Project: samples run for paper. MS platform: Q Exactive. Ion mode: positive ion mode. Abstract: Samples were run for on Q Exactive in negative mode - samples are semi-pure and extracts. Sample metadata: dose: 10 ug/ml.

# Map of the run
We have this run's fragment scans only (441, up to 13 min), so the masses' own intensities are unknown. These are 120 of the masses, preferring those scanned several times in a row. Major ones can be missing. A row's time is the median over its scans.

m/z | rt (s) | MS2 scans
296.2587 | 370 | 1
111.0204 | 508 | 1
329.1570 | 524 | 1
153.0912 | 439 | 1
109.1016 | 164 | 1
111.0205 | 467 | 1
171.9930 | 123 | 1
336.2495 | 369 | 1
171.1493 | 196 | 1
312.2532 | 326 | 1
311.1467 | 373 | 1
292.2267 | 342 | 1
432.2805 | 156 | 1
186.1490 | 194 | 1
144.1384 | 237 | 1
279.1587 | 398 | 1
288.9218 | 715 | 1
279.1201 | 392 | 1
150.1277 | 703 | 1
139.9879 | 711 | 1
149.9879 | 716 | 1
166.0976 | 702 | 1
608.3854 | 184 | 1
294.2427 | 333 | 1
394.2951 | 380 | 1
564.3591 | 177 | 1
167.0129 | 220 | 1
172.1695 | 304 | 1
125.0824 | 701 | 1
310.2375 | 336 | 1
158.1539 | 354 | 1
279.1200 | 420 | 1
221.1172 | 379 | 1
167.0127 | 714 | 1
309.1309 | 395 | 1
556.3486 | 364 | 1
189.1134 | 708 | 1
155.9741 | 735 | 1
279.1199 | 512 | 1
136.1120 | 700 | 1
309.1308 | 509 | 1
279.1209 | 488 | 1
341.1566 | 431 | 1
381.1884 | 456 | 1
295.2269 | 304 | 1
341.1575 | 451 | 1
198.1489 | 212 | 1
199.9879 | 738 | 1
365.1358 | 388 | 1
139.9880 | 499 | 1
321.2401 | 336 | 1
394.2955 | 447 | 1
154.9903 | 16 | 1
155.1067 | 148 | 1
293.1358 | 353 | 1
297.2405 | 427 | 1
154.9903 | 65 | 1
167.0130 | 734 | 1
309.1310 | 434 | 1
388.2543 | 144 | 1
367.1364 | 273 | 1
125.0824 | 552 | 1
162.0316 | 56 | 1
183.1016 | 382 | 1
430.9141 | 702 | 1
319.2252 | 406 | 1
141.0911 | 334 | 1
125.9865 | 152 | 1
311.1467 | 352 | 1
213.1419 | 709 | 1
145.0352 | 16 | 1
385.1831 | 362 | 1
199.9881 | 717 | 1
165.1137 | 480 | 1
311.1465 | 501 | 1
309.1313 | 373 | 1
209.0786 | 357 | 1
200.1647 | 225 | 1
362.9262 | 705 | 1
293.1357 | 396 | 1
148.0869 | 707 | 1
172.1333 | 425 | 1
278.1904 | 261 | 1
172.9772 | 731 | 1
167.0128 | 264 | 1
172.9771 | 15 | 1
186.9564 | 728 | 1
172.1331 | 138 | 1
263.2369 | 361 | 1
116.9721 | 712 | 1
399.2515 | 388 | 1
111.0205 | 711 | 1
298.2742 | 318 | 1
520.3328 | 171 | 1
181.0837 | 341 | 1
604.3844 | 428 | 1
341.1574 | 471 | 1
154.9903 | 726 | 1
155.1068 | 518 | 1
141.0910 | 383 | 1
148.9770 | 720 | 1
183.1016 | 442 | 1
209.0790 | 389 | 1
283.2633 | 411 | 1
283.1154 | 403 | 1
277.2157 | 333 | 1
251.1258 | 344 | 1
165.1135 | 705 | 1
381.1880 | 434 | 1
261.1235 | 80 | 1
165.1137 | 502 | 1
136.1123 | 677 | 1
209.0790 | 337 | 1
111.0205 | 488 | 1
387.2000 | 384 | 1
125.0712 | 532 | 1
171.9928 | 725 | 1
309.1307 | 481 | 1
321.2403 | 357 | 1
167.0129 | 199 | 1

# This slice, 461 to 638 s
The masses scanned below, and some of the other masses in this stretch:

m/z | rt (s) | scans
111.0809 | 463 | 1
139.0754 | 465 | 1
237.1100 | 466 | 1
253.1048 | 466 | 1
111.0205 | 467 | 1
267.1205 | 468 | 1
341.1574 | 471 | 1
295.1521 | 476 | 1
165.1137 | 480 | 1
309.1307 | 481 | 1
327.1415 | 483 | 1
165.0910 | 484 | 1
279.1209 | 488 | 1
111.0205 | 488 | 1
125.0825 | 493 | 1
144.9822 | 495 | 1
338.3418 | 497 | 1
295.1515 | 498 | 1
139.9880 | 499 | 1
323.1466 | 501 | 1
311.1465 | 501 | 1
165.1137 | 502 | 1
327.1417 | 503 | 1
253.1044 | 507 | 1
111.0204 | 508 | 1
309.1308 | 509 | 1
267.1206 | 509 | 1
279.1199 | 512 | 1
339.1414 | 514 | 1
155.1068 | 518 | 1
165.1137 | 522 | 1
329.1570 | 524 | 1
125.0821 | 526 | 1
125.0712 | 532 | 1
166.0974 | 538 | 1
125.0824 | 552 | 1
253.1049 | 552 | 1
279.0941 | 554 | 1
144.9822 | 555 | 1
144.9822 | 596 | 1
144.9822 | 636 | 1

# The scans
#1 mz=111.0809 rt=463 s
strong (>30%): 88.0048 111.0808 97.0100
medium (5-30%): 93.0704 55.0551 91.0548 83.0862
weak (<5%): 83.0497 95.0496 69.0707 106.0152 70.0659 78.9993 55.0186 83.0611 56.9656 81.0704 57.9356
Ion C7H11O+, likely [M+H]+ of C7H10O; structure open. Some main peaks are unassigned, so the spectrum may be mixed.

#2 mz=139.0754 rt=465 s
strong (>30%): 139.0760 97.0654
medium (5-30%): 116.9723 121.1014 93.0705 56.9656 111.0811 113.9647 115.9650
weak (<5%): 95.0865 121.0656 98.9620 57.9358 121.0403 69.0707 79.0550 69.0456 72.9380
Best ion formula, uncertain: C8H11O2+. The call may need more than this one scan.

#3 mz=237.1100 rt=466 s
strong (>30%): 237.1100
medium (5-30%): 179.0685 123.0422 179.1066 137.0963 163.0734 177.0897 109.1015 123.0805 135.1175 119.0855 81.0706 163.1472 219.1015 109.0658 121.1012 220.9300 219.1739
Ion C11H18NaO4+, likely [M+Na]+ of C11H18O4; structure open. Confidence 0.78.
Fragment ions:
  81.0706 C6H9+
  109.0658 C7H9O+
  109.1015 C8H13+
  119.0855 C9H11+
  121.1012 C9H13+
  123.0422 C5H8NaO2+
  123.0805 C8H11O+
  135.1175 C10H15+
  137.0963 C9H13O+
  163.0734 C8H12NaO2+ loss of C3H6O2
  177.0897 C9H14NaO2+ loss of C2H4O2
  179.0685 C8H12NaO3+ loss of C3H6O
  179.1066 C11H15O2+
  237.1100 precursor

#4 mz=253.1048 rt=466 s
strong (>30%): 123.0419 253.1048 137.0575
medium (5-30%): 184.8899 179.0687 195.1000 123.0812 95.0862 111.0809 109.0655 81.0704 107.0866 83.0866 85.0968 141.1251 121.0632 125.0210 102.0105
Ion C11H18NaO5+, likely [M+Na]+ of C11H18O5; structure open. Confidence 0.73.
Fragment ions:
  81.0704 C6H9+
  83.0866 C6H11+
  95.0862 C7H11+
  107.0866 C8H11+
  109.0655 C7H9O+
  111.0809 C7H11O+
  121.0632 C6H10NaO+
  123.0419 C5H8NaO2+
  123.0812 C8H11O+
  125.0210 C4H6NaO3+
  137.0575 C6H10NaO2+
  179.0687 C8H12NaO3+ loss of C3H6O2
  195.1000 C9H16NaO3+ loss of C2H2O2
  253.1048 precursor

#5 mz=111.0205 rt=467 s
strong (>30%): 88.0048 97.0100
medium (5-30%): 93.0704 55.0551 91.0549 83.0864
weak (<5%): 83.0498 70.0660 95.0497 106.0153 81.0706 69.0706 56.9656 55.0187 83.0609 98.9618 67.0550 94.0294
Not annotated.

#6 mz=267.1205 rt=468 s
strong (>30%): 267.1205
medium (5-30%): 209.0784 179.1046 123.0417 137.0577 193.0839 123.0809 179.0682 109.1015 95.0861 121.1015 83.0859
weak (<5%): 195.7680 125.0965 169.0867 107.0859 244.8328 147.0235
Best ion formula, uncertain: C12H20NaO5+. Confidence 0.71.
Fragment ions:
  83.0859 C6H11+
  95.0861 C7H11+
  107.0859 C8H11+
  109.1015 C8H13+
  121.1015 C9H13+
  123.0417 C5H8NaO2+
  123.0809 C8H11O+
  125.0965 C8H13O+
  137.0577 C6H10NaO2+
  169.0867 C9H13O3+ loss of C3H7NaO2
  179.0682 C8H12NaO3+ loss of C4H8O2
  179.1046 C9H16NaO2+ loss of C3H4O3
  193.0839 C9H14NaO3+ loss of C3H6O2
  209.0784 C9H14NaO4+ loss of C3H6O
  267.1205 precursor

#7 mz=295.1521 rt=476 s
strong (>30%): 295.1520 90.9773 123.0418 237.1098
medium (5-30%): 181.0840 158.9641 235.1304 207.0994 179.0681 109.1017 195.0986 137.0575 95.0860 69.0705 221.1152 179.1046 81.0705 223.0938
Best ion formula, uncertain: C14H24NaO5+. Confidence 0.58.
Fragment ions:
  69.0705 C5H9+
  81.0705 C6H9+
  95.0860 C7H11+
  109.1017 C8H13+
  123.0418 C5H8NaO2+
  137.0575 C6H10NaO2+
  179.0681 C8H12NaO3+
  179.1046 C9H16NaO2+
  181.0840 C8H14NaO3+
  207.0994 C10H16NaO3+ loss of C4H8O2
  221.1152 C11H18NaO3+ loss of C3H6O2
  235.1304 C12H20NaO3+ loss of C2H4O2
  237.1098 C11H18NaO4+ loss of C3H6O
  295.1520 precursor

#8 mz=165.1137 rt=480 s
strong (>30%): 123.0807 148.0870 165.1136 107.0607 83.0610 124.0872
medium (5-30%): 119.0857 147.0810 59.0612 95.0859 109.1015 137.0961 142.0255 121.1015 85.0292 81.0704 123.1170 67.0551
Ion formula C8H13N4+; adduct and structure open. Confidence 1.00.
Fragment ions:
  59.0612 C2H7N2+
  67.0551 C5H7+ loss of C3H6N4
  81.0704 C6H9+ loss of C2H4N4
  83.0610 C4H7N2+ loss of C4H6N2
  107.0607 C6H7N2+ loss of C2H6N2
  124.0872 C6H10N3+ loss of C2H3N
  137.0961 C7H11N3+•
  148.0870 C8H10N3+ loss of NH3
  165.1136 precursor

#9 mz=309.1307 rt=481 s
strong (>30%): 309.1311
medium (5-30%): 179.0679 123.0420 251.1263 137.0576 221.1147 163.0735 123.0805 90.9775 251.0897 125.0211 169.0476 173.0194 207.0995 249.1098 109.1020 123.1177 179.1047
Ion C14H22NaO6+, likely [M+Na]+ of C14H22O6; structure open. Confidence 0.74.
Fragment ions:
  109.1020 C8H13+
  123.0420 C5H8NaO2+
  123.0805 C8H11O+
  123.1177 C9H15+
  125.0211 C4H6NaO3+
  137.0576 C6H10NaO2+
  163.0735 C8H12NaO2+
  169.0476 C6H10NaO4+
  179.0679 C8H12NaO3+
  179.1047 C9H16NaO2+
  207.0995 C10H16NaO3+
  221.1147 C11H18NaO3+ loss of C3H4O3
  249.1098 C12H18NaO4+ loss of C2H4O2
  251.0897 C11H16NaO5+ loss of C3H6O
  251.1263 C12H20NaO4+ loss of C2H2O2
  309.1311 precursor

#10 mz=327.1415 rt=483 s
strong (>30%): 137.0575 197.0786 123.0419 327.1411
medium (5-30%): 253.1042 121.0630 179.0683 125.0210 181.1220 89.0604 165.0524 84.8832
Ion C14H24NaO7+, likely [M+Na]+ of C14H24O7; structure open. Confidence 0.85.
Fragment ions:
  89.0604 C4H9O2+
  121.0630 C6H10NaO+
  123.0419 C5H8NaO2+
  125.0210 C4H6NaO3+
  137.0575 C6H10NaO2+
  165.0524 C7H10NaO3+
  179.0683 C8H12NaO3+
  197.0786 C8H14NaO4+
  327.1411 precursor

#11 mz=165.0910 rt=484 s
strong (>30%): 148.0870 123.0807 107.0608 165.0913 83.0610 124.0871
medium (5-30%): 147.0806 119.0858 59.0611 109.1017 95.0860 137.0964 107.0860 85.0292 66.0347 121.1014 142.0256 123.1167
Ion formula C10H13O2+; adduct and structure open.

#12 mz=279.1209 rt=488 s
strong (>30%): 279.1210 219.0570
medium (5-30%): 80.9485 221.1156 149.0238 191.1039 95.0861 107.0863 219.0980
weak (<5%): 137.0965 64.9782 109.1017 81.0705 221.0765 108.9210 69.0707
Fragments with one fitting formula: 137.0965 C9H13O+, 109.1017 C8H13+, 107.0863 C8H11+, 95.0861 C7H11+, 81.0705 C6H9+, 69.0707 C5H9+.

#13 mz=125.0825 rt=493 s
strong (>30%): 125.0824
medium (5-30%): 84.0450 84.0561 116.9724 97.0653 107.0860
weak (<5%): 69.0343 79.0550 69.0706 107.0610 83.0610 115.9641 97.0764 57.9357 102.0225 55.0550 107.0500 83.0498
Fragments with one fitting formula: 97.0764 C5H9N2+, 97.0653 C6H9O+, 84.0561 C3H6N3+, 84.0450 C4H6NO+, 83.0610 C4H7N2+, 83.0498 C5H7O+, 79.0550 C6H7+, 69.0706 C5H9+, 69.0343 C4H5O+, 55.0550 C4H7+. Commonly read as 84.0450 (glutamate or glutamine fragment), though other structures fit.

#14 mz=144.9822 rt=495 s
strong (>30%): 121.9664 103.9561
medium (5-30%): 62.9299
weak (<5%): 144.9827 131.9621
Reads as inorganic or metal-containing ion. Confidence 0.80.

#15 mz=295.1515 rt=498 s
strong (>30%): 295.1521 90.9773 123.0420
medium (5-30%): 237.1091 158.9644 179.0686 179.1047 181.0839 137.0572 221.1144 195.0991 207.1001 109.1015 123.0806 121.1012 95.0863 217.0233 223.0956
Best ion formula, uncertain: C14H24NaO5+. Confidence 0.58.
Fragment ions:
  95.0863 C7H11+
  109.1015 C8H13+
  121.1012 C9H13+
  123.0420 C5H8NaO2+
  123.0806 C8H11O+
  137.0572 C6H10NaO2+
  179.0686 C8H12NaO3+
  179.1047 C9H16NaO2+
  181.0839 C8H14NaO3+
  195.0991 C9H16NaO3+
  207.1001 C10H16NaO3+ loss of C4H8O2
  223.0956 C10H16NaO4+ loss of C4H8O
  295.1521 precursor

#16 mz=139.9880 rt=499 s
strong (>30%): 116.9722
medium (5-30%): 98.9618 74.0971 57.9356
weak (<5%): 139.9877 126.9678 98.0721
Reads as nickel adduct ion (NiC4H6N2+). Confidence 0.60.

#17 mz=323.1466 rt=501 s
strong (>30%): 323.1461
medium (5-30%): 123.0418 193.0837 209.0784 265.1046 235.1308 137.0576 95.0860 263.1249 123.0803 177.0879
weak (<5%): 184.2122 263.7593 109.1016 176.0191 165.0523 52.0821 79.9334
Best ion formula, uncertain: C15H24NaO6+. The call may need more than this one scan. Confidence 0.73.
Fragment ions:
  95.0860 C7H11+
  109.1016 C8H13+
  123.0418 C5H8NaO2+
  123.0803 C8H11O+
  137.0576 C6H10NaO2+
  165.0523 C7H10NaO3+
  193.0837 C9H14NaO3+
  209.0784 C9H14NaO4+
  235.1308 C12H20NaO3+ loss of C3H4O3
  265.1046 C12H18NaO5+ loss of C3H6O
  323.1461 precursor

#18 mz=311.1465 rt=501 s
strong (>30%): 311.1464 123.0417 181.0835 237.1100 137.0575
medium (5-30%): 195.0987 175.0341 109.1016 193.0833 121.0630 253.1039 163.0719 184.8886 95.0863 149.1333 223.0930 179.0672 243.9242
Ion C14H24NaO6+, likely [M+Na]+ of C14H24O6; structure open. Confidence 0.83.
Fragment ions:
  95.0863 C7H11+
  109.1016 C8H13+
  121.0630 C6H10NaO+
  123.0417 C5H8NaO2+
  137.0575 C6H10NaO2+
  149.1333 C11H17+
  181.0835 C8H14NaO3+
  193.0833 C9H14NaO3+
  237.1100 C11H18NaO4+ loss of C3H6O2
  311.1464 precursor

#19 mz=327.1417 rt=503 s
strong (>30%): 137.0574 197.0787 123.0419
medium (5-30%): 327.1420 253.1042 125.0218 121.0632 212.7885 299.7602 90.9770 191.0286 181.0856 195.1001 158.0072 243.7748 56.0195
Ion C14H24NaO7+, likely [M+Na]+ of C14H24O7; structure open. Confidence 0.84.
Fragment ions:
  121.0632 C6H10NaO+
  123.0419 C5H8NaO2+
  125.0218 C4H6NaO3+
  137.0574 C6H10NaO2+
  195.1001 C9H16NaO3+
  197.0787 C8H14NaO4+
  327.1420 precursor

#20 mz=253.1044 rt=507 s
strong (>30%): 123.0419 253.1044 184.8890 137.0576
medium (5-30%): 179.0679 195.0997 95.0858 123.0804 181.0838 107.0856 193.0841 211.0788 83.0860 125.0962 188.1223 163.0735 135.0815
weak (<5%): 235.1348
Ion C11H18NaO5+, likely [M+Na]+ of C11H18O5; structure open. Confidence 0.73.
Fragment ions:
  83.0860 C6H11+
  95.0858 C7H11+
  107.0856 C8H11+
  123.0419 C5H8NaO2+
  123.0804 C8H11O+
  125.0962 C8H13O+
  135.0815 C9H11O+
  137.0576 C6H10NaO2+
  163.0735 C8H12NaO2+ loss of C3H6O3
  179.0679 C8H12NaO3+ loss of C3H6O2
  181.0838 C8H14NaO3+ loss of C3H4O2
  193.0841 C9H14NaO3+ loss of C2H4O2
  195.0997 C9H16NaO3+ loss of C2H2O2
  253.1044 precursor

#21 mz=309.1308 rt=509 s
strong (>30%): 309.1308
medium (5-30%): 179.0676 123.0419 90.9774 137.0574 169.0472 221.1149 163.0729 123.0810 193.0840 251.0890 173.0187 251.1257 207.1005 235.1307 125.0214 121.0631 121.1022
Ion C14H22NaO6+, likely [M+Na]+ of C14H22O6; structure open. Confidence 0.76.
Fragment ions:
  121.0631 C6H10NaO+
  121.1022 C9H13+
  123.0419 C5H8NaO2+
  123.0810 C8H11O+
  125.0214 C4H6NaO3+
  137.0574 C6H10NaO2+
  163.0729 C8H12NaO2+
  169.0472 C6H10NaO4+
  179.0676 C8H12NaO3+
  193.0840 C9H14NaO3+
  207.1005 C10H16NaO3+
  221.1149 C11H18NaO3+ loss of C3H4O3
  235.1307 C12H20NaO3+ loss of C2H2O3
  251.0890 C11H16NaO5+ loss of C3H6O
  251.1257 C12H20NaO4+ loss of C2H2O2
  309.1308 precursor

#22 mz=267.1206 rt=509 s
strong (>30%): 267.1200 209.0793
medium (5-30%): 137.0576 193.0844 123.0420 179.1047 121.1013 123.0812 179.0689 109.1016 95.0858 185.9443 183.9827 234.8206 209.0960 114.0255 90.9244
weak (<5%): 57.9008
Best ion formula, uncertain: C12H20NaO5+. Confidence 0.71.
Fragment ions:
  95.0858 C7H11+
  109.1016 C8H13+
  121.1013 C9H13+
  123.0420 C5H8NaO2+
  123.0812 C8H11O+
  137.0576 C6H10NaO2+
  179.0689 C8H12NaO3+ loss of C4H8O2
  179.1047 C9H16NaO2+ loss of C3H4O3
  193.0844 C9H14NaO3+ loss of C3H6O2
  209.0793 C9H14NaO4+ loss of C3H6O
  267.1200 precursor

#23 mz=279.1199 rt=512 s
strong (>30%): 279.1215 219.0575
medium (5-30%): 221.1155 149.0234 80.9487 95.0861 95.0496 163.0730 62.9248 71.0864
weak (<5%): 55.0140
Fragments with one fitting formula: 95.0861 C7H11+, 95.0496 C6H7O+, 71.0864 C5H11+.

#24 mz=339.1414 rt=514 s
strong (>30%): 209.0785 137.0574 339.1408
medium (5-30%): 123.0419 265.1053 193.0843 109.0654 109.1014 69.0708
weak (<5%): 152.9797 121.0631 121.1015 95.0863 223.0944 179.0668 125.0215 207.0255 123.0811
Ion C15H24NaO7+, likely [M+Na]+ of C15H24O7; structure open. Confidence 0.90.
Fragment ions:
  69.0708 C5H9+
  95.0863 C7H11+
  109.0654 C7H9O+
  109.1014 C8H13+
  121.0631 C6H10NaO+
  121.1015 C9H13+
  123.0419 C5H8NaO2+
  123.0811 C8H11O+
  125.0215 C4H6NaO3+
  137.0574 C6H10NaO2+
  152.9797 C4H2NaO5+
  193.0843 C9H14NaO3+
  209.0785 C9H14NaO4+
  223.0944 C10H16NaO4+
  265.1053 C12H18NaO5+ loss of C3H6O2
  339.1408 precursor

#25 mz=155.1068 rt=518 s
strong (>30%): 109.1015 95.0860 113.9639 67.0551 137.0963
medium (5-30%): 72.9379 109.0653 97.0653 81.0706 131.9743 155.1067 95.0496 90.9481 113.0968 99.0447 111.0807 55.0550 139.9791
Ion C9H15O2+, likely [M+H]+ of C9H14O2; structure open. Confidence 0.81.
Fragment ions:
  55.0550 C4H7+
  67.0551 C5H7+ loss of C4H8O2
  81.0706 C6H9+ loss of C3H6O2
  95.0496 C6H7O+ loss of C3H8O
  95.0860 C7H11+ loss of C2H4O2
  97.0653 C6H9O+ loss of C3H6O
  99.0447 C5H7O2+ loss of C4H8
  109.0653 C7H9O+ loss of C2H6O
  109.1015 C8H13+ loss of CH2O2
  111.0807 C7H11O+ loss of C2H4O
  113.0968 C7H13O+ loss of C2H2O
  137.0963 C9H13O+ loss of H2O
  155.1067 precursor
Candidates for C9H14O2 [M+H]+, with the chance of each:
  0.06 4-Oxo-2-nonenal, CCCCCC(=O)C=CC=O
  0.06 5-pentyl-3H-furan-2-one, CCCCCC1=CCC(=O)O1
  0.03 2-propan-2-ylcyclohexane-1,4-dione, CC(C)C1CC(=O)CCC1=O
  0.85 not listed

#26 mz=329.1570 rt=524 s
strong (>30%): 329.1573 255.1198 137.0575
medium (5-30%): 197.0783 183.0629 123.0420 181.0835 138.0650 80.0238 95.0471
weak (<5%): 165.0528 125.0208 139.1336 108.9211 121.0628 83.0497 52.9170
Ion C14H26NaO7+, likely [M+Na]+ of C14H26O7; structure open. Confidence 0.82.
Fragment ions:
  83.0497 C5H7O+
  95.0471 C4H8NaO+
  121.0628 C6H10NaO+
  123.0420 C5H8NaO2+
  125.0208 C4H6NaO3+
  137.0575 C6H10NaO2+
  165.0528 C7H10NaO3+
  181.0835 C8H14NaO3+
  183.0629 C7H12NaO4+
  197.0783 C8H14NaO4+
  329.1573 precursor

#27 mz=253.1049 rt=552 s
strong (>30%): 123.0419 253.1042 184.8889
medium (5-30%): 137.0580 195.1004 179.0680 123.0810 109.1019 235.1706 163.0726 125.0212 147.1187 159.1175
Ion C11H18NaO5+, likely [M+Na]+ of C11H18O5; structure open. Confidence 0.73.
Fragment ions:
  109.1019 C8H13+
  123.0419 C5H8NaO2+
  123.0810 C8H11O+
  125.0212 C4H6NaO3+
  137.0580 C6H10NaO2+
  163.0726 C8H12NaO2+ loss of C3H6O3
  179.0680 C8H12NaO3+ loss of C3H6O2
  195.1004 C9H16NaO3+ loss of C2H2O2
  253.1042 precursor

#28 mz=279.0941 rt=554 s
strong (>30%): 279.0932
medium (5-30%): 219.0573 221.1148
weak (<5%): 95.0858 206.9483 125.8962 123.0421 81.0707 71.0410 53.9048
Fragments with one fitting formula: 95.0858 C7H11+, 81.0707 C6H9+.

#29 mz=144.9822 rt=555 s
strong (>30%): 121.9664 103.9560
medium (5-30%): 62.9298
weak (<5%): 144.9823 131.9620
Reads as inorganic or metal-containing ion. Confidence 0.80.

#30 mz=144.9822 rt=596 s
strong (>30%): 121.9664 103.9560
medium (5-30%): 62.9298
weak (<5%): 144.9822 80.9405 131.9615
Reads as inorganic or metal-containing ion. Confidence 0.80.

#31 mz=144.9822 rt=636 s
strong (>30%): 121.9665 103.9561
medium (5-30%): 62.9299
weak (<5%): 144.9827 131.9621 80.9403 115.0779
Reads as inorganic or metal-containing ion. Confidence 0.80.

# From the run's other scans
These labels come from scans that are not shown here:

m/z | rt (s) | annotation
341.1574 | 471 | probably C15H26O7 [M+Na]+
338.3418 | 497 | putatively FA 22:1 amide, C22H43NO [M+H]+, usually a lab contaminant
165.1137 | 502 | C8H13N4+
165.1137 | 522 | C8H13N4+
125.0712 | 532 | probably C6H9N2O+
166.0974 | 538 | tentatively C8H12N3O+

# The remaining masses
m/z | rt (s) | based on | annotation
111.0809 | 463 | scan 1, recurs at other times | probably C7H10O [M+H]+ (the spectrum may be mixed) (perhaps background, or a peak's tail)
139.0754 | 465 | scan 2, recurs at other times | tentatively C8H11O2+ (perhaps background, or a peak's tail)
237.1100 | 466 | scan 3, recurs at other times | probably C11H18O4 [M+Na]+ (perhaps background, or a peak's tail)
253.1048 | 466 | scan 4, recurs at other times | probably C11H18O5 [M+Na]+ (perhaps background, or a peak's tail)
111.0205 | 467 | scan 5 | unknown
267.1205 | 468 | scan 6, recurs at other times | tentatively C12H20NaO5+ (perhaps background, or a peak's tail)
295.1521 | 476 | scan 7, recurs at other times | tentatively C14H24NaO5+ (perhaps background, or a peak's tail)
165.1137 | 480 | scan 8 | C8H13N4+
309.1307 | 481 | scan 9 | probably C14H22O6 [M+Na]+
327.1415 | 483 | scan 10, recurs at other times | probably C14H24O7 [M+Na]+ (perhaps background, or a peak's tail)
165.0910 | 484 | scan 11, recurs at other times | probably C10H13O2+ (perhaps background, or a peak's tail)
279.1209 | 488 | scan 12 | unknown
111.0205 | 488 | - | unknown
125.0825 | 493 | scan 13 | unknown
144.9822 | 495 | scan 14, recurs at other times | probably an inorganic or metal-containing ion (perhaps background, or a peak's tail)
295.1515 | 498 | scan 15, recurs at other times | tentatively C14H24NaO5+ (perhaps background, or a peak's tail)
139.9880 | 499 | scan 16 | probably a nickel adduct ion
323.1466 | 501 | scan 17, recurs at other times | tentatively C15H24NaO6+ (perhaps background, or a peak's tail)
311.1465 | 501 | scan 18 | probably C14H24O6 [M+Na]+
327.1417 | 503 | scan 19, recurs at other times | probably C14H24O7 [M+Na]+ (perhaps background, or a peak's tail)
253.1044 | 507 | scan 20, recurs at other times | probably C11H18O5 [M+Na]+ (perhaps background, or a peak's tail)
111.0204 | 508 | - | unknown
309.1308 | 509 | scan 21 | probably C14H22O6 [M+Na]+
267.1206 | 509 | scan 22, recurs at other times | tentatively C12H20NaO5+ (perhaps background, or a peak's tail)
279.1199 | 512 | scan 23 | unknown
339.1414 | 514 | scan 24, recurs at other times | probably C15H24O7 [M+Na]+ (perhaps background, or a peak's tail)
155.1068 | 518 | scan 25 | probably C9H14O2 [M+H]+
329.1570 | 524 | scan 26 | probably C14H26O7 [M+Na]+
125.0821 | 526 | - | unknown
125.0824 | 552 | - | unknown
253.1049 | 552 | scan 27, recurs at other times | probably C11H18O5 [M+Na]+ (perhaps background, or a peak's tail)
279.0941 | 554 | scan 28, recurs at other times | unknown (perhaps background, or a peak's tail)
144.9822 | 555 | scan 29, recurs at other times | probably an inorganic or metal-containing ion (perhaps background, or a peak's tail)
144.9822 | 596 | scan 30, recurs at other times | probably an inorganic or metal-containing ion (perhaps background, or a peak's tail)
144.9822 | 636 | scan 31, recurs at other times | probably an inorganic or metal-containing ion (perhaps background, or a peak's tail)